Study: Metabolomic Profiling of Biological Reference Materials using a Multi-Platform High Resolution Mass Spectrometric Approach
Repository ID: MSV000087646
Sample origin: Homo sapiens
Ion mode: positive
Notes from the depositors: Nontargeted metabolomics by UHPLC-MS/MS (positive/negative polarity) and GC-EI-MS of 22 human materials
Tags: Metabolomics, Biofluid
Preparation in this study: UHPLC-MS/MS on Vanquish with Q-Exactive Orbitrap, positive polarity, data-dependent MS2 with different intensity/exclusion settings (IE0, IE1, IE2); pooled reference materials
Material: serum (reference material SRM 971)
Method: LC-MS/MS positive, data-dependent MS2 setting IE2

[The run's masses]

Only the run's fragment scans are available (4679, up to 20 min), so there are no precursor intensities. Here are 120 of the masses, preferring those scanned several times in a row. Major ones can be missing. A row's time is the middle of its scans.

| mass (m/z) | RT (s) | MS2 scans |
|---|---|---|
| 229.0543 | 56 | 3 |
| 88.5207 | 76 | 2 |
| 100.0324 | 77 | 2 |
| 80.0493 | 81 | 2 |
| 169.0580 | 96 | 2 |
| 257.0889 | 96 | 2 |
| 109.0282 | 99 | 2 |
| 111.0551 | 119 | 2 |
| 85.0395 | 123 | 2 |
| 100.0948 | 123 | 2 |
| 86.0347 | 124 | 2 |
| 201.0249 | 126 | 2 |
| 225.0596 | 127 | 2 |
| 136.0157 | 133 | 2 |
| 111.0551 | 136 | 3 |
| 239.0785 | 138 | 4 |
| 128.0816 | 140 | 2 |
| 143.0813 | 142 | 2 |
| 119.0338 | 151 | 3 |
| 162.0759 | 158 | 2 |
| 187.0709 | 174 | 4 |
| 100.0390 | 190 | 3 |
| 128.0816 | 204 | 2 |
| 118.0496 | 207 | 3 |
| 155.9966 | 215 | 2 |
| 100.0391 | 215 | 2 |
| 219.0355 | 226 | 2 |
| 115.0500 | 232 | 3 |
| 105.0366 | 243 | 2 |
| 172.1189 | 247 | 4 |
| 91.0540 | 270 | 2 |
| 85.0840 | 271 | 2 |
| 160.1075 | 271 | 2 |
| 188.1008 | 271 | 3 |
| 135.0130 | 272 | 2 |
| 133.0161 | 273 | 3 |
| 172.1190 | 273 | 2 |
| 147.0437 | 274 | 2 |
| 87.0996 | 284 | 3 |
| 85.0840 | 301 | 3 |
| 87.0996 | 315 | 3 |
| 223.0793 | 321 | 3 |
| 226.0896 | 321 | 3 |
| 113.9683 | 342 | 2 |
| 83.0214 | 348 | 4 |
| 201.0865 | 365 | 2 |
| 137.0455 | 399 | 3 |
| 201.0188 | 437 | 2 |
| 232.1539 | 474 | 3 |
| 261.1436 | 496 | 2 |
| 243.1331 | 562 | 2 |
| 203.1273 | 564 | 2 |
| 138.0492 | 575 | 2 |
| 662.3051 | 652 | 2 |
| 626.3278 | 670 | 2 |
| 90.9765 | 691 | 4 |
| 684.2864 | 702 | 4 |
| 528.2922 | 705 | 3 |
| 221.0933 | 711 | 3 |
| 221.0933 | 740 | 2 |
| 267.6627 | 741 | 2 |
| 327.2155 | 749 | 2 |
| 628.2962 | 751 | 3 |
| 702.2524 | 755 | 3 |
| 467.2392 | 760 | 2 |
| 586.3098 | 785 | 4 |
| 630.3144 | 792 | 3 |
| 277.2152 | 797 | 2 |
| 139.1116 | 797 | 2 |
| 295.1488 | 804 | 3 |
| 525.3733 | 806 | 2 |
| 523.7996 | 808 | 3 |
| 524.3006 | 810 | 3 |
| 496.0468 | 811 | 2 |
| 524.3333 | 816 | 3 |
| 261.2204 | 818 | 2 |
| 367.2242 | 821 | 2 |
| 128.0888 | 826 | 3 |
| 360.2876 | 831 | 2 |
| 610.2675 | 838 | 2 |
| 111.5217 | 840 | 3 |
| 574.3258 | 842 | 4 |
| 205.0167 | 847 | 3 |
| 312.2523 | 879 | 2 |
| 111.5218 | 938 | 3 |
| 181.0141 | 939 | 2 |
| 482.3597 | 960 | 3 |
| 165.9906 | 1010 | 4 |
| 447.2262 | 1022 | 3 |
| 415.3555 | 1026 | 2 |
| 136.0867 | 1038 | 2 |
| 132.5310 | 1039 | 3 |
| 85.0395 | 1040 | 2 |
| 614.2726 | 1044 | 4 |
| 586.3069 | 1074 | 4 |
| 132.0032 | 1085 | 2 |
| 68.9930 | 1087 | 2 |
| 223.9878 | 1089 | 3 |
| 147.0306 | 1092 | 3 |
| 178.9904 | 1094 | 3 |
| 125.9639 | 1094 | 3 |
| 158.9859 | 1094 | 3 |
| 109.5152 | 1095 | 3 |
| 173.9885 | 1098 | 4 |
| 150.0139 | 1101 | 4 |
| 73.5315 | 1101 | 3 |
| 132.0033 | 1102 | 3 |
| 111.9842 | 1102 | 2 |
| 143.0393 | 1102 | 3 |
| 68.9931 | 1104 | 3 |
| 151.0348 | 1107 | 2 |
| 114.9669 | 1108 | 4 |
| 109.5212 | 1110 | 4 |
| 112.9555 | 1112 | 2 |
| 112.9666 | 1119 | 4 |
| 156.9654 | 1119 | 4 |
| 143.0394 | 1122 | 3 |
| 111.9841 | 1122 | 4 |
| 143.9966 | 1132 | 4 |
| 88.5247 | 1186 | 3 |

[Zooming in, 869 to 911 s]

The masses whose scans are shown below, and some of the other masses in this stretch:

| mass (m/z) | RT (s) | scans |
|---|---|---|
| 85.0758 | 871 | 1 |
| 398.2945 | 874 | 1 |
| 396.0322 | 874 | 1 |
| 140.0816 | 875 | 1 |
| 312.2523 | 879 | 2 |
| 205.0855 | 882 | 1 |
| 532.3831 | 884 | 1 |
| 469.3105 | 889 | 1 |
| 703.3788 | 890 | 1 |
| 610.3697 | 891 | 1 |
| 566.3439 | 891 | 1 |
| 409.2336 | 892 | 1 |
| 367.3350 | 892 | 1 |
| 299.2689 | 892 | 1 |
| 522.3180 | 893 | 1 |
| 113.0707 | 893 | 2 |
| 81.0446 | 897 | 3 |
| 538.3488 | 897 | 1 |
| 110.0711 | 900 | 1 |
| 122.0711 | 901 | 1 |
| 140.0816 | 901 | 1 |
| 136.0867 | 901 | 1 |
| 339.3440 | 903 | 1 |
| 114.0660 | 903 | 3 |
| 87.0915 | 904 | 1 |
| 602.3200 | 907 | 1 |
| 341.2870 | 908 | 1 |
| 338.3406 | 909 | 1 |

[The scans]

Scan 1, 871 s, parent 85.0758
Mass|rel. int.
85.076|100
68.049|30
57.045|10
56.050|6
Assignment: Ion C4H9N2+, likely [M+H]+ of C4H8N2; structure open.
Peak assignments:
- 56.050 C3H6N+ (CH3N lost)
- 57.045 C2H5N2+ (C2H4 lost)
- 68.049 C4H6N+ (NH3 lost)
- 85.076 precursor

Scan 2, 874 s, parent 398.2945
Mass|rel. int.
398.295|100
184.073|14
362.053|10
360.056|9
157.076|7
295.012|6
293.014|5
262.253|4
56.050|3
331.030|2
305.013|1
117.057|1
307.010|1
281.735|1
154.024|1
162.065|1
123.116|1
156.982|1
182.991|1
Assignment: Fragments with one fitting formula: 157.076 C10H9N2+, 56.050 C3H6N+.

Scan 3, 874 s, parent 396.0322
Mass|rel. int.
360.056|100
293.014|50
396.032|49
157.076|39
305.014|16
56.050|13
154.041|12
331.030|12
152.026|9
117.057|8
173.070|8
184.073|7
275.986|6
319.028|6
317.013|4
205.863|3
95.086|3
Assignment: Precursor loses HCl to 360.056. Fragments with one fitting formula: 157.076 C10H9N2+, 56.050 C3H6N+.

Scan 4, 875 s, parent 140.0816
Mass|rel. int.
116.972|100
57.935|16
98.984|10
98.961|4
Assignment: Best ion formula, uncertain: C6H10N3O+. This scan alone may not settle the call. Much of the strong signal is not assigned to this ion.

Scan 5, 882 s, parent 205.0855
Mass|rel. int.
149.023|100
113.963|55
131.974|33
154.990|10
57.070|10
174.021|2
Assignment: [M+H-H2O]+ of C12H14O4, probably Monobutyl phthalate, CCCCOC(=O)c1ccccc1C(=O)O. Class: Benzene and substituted derivatives.
Peak assignments:
- 57.070 C4H9+ from *CCCC
- 149.023 C8H5O3+ from *C(=O)c1ccccc1C(=O)O
Ranked candidates for C12H14O4 [M+H-H2O]+:
- Monobutyl phthalate, CCCCOC(=O)c1ccccc1C(=O)O: 0.74
- other: 0.26

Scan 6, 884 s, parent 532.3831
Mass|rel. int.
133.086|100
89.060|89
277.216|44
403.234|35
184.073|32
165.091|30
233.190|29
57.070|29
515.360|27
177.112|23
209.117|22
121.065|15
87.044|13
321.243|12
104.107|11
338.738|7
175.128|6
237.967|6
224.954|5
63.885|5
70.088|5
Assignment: Tentative formulas, best first: C28H54NO8+, score 0.90. Assuming C28H54NO8+: fragment formulas: 403.234 C20H35O8+, 277.216 C18H29O2+, 233.190 C16H25O+, 209.117 C12H17O3+, 165.091 C10H13O2+, 121.065 C8H9O+, 87.044 C4H7O2+, 57.070 C4H9+.

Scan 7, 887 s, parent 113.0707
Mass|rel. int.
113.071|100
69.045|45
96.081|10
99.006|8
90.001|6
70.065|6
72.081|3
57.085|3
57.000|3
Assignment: Ion C5H9N2O+, likely [M+H]+ of C5H8N2O; structure open.
Peak assignments:
- 69.045 C3H5N2+ (C2H4O lost)
- 70.065 C4H8N+ (HNCO lost)
- 113.071 precursor
Ranked candidates for C5H8N2O [M+H]+:
- OCCn1ccnc1: 0.45
- other: 0.55

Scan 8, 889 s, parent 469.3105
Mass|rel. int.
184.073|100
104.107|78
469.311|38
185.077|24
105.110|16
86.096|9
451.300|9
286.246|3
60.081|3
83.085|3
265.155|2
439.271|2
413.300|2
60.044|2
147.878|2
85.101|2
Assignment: Composition C22H47NO7P+; not identified further. Class: Glycerophospholipids. What was isolated is the M+1 isotope of that ion.

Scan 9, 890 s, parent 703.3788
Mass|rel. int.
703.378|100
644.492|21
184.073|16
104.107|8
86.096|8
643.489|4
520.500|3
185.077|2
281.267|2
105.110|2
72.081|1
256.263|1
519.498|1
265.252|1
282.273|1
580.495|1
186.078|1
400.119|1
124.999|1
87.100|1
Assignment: Fragments with one fitting formula: 104.107 C5H14NO+, 86.096 C5H12N+, 72.081 C4H10N+. Often a marker: 104.107 (choline); isomers are possible.

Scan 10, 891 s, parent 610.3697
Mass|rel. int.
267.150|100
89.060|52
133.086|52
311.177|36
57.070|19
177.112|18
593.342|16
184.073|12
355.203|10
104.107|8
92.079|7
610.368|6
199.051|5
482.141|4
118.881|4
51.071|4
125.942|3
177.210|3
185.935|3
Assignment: Precursor loses NH3 to 593.342. Tentative formulas, best first: C29H57NO10P+, score 0.74; C31H57KNO8+, score 0.25. Assuming C29H57NO10P+: fragment formulas: 593.342 C29H54O10P+, 311.177 C17H28O3P+, 199.051 C9H12O3P+, 184.073 C5H15NO4P+, 177.112 C8H17O4+, 133.086 C6H13O3+, 104.107 C5H14NO+, 89.060 C4H9O2+, 57.070 C4H9+.

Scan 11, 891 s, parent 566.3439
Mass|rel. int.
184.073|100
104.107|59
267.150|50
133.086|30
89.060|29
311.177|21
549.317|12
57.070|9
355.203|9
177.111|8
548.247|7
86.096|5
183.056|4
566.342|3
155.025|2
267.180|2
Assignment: A weak lead: PE 22:1;O, C27H52NO9P, [M+H]+. The call may need more than this one scan.
Peak assignments:
- 57.070 C4H9+
- 86.096 C5H12N+
- 89.060 C4H9O2+
- 104.107 C5H14NO+
- 133.086 C6H13O3+
- 177.111 C8H17O4+
- 184.073 C5H15NO4P+
- 311.177 C17H28O3P+
- 549.317 C27H50O9P+ (NH3 lost)
- 566.342 precursor

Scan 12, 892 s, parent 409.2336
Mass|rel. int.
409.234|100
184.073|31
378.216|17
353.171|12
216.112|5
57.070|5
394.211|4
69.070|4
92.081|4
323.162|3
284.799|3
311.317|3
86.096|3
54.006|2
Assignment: Precursor loses C4H8 to 353.171. Fragments with one fitting formula: 86.096 C5H12N+, 69.070 C5H9+, 57.070 C4H9+. Tentative formulas, best first: C19H38O7P+, score 0.45; C24H34NaO4+, score 0.17.

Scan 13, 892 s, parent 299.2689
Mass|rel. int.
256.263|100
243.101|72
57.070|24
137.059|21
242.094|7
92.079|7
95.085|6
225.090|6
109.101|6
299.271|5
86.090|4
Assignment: Ion C17H35N2O2+, likely [M+H]+ of C17H34N2O2; structure open.
Peak assignments:
- 57.070 C4H9+
- 95.085 C7H11+
- 109.101 C8H13+ (C9H22N2O2 lost)
- 137.059 C8H9O2+
- 256.263 C16H34NO+ (HNCO lost)
- 299.271 precursor
Ranked candidates for C17H34N2O2 [M+H]+:
- N-carbamoylhexadecanamide, CCCCCCCCCCCCCCCC(=O)NC(N)=O: 0.30
- other: 0.70

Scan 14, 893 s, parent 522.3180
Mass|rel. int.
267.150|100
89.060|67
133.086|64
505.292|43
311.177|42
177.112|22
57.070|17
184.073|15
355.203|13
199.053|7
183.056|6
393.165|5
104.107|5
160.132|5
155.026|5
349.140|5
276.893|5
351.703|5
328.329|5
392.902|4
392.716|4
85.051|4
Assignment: Ion C26H49ClNO7+, likely [M+NH4]+ of C26H45ClO7; structure open.
Peak assignments:
- 57.070 C4H9+
- 155.026 C8H8ClO+
- 183.056 C10H12ClO+
- 199.053 C10H12ClO2+
- 267.150 C16H24ClO+
- 349.140 C16H26ClO6+ (C10H23NO lost)
- 505.292 C26H46ClO7+ (NH3 lost)
Ranked candidates for C26H45ClO7 [M+NH4]+:
- CC(C)(C)CC(C)(C)c1ccc(OCCOCCOCCOCCOCCOCCO)c(Cl)c1 (in silico): 0.19
- other: 0.81

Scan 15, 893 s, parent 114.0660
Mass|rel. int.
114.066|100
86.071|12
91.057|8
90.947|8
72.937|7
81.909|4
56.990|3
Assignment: Tentatively Creatinine, CN1CC(=O)NC1=N or a related isomer (C4H7N3O, [M+H]+).

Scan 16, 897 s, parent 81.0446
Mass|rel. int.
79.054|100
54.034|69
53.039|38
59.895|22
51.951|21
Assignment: Precursor loses HCN to 54.034. Fragments with one fitting formula: 54.034 C3H4N+, 53.039 C4H5+.

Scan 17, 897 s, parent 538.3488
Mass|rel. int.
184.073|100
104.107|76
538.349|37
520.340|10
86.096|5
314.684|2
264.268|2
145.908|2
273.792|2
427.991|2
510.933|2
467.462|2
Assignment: [M+H]+ of LPC 18:1;O, C26H52NO8P.
Peak assignments:
- 86.096 C5H12N+
- 104.107 C5H14NO+
- 184.073 C5H15NO4P+
- 520.340 C26H51NO7P+ (H2O lost)
- 538.349 precursor

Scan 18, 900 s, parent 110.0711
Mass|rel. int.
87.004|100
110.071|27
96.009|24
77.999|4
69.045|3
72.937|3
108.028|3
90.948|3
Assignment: Best ion formula, uncertain: C5H8N3+. This scan alone may not settle the call. Much of the strong signal is not assigned to this ion.

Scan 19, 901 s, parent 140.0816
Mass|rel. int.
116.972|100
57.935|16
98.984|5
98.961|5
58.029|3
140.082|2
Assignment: Composition C6H10N3O+; not identified further. This scan alone may not settle the call. Much of the strong signal is not assigned to this ion.

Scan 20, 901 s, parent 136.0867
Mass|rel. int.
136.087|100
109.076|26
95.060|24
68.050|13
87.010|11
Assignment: Composition C7H10N3+; not identified further.
Peak assignments:
- 68.050 C4H6N+ (C3H4N2 lost)
- 95.060 C5H7N2+ (C2H3N lost)
- 109.076 C6H9N2+ (HCN lost)
- 136.087 precursor

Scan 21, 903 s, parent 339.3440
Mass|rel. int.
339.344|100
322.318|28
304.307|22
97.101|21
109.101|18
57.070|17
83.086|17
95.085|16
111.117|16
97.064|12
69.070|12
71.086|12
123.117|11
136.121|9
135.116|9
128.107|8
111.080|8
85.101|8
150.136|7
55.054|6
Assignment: Composition C22H44NO+; not identified further. Class: Fatty Acyls. What was isolated is the M+1 isotope of that ion.

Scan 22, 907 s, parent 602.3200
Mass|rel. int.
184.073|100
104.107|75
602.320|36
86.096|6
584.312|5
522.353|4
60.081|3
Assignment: Fragments with one fitting formula: 104.107 C5H14NO+, 86.096 C5H12N+. Often a marker: 104.107 (choline); isomers are possible. Tentative formulas, best first: C31H50NNaO7P+, score 0.47.

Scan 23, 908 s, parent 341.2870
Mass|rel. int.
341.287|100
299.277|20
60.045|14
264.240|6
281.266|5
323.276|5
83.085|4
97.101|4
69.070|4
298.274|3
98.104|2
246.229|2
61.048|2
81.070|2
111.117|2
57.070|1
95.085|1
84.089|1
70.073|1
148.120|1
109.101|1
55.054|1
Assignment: Composition C20H38NO3+; not identified further. What was isolated is the M+1 isotope of that ion.

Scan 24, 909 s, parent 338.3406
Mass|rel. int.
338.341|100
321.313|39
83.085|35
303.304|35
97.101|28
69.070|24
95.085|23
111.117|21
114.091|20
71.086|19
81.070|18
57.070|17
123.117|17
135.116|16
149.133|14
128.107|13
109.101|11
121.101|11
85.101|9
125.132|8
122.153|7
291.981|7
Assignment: Composition C22H44NO+; not identified further. Class: Fatty Acyls.
Peak assignments:
- 57.070 C4H9+
- 69.070 C5H9+
- 71.086 C5H11+
- 81.070 C6H9+
- 83.085 C6H11+
- 85.101 C6H13+
- 95.085 C7H11+
- 97.101 C7H13+
- 109.101 C8H13+
- 111.117 C8H15+
- 114.091 C6H12NO+
- 121.101 C9H13+
- 123.117 C9H15+
- 125.132 C9H17+
- 128.107 C7H14NO+
- 135.116 C10H15+
- 149.133 C11H17+
- 303.304 C22H39+ (H2O + NH3 lost)
- 338.341 precursor

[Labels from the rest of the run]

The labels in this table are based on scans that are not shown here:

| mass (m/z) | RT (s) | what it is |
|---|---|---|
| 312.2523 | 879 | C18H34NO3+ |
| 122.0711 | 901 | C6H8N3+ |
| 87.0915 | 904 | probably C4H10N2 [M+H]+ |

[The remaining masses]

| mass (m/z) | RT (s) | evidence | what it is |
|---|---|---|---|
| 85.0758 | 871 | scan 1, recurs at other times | probably C4H8N2 [M+H]+ (perhaps background, or a peak's tail) |
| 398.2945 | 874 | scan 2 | not assigned |
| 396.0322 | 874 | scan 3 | not assigned |
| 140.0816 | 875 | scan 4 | tentatively C6H10N3O+ (the spectrum may be mixed) |
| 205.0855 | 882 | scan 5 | likely Monobutyl phthalate, C12H14O4 [M+H-H2O]+, usually a lab contaminant |
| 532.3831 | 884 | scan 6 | not assigned |
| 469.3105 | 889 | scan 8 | perhaps an isotope peak of C22H47NO7P+ |
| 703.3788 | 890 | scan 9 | not assigned |
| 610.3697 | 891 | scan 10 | not assigned |
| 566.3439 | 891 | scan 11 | tentatively PE 22:1;O, C27H52NO9P [M+H]+ |
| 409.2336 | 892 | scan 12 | not assigned |
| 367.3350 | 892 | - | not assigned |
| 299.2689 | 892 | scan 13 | probably C17H34N2O2 [M+H]+ |
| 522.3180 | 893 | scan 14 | probably C26H45ClO7 [M+NH4]+ |
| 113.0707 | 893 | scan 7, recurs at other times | probably C5H8N2O [M+H]+ (perhaps background, or a peak's tail) |
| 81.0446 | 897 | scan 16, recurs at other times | not assigned (perhaps background, or a peak's tail) |
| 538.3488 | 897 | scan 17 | LPC 18:1;O, C26H52NO8P [M+H]+ |
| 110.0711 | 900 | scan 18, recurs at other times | tentatively C5H8N3+ (the spectrum may be mixed) (perhaps background, or a peak's tail) |
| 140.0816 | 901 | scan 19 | probably C6H10N3O+ (the spectrum may be mixed) |
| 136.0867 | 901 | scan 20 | C7H10N3+ |
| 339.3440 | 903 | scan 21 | perhaps an isotope peak of C22H44NO+ |
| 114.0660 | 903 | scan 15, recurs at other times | tentatively Creatinine or an isomer, C4H7N3O [M+H]+ (perhaps background, or a peak's tail) |
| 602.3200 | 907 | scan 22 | not assigned |
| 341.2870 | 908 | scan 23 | perhaps an isotope peak of C20H38NO3+ |
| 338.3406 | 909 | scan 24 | C22H44NO+ |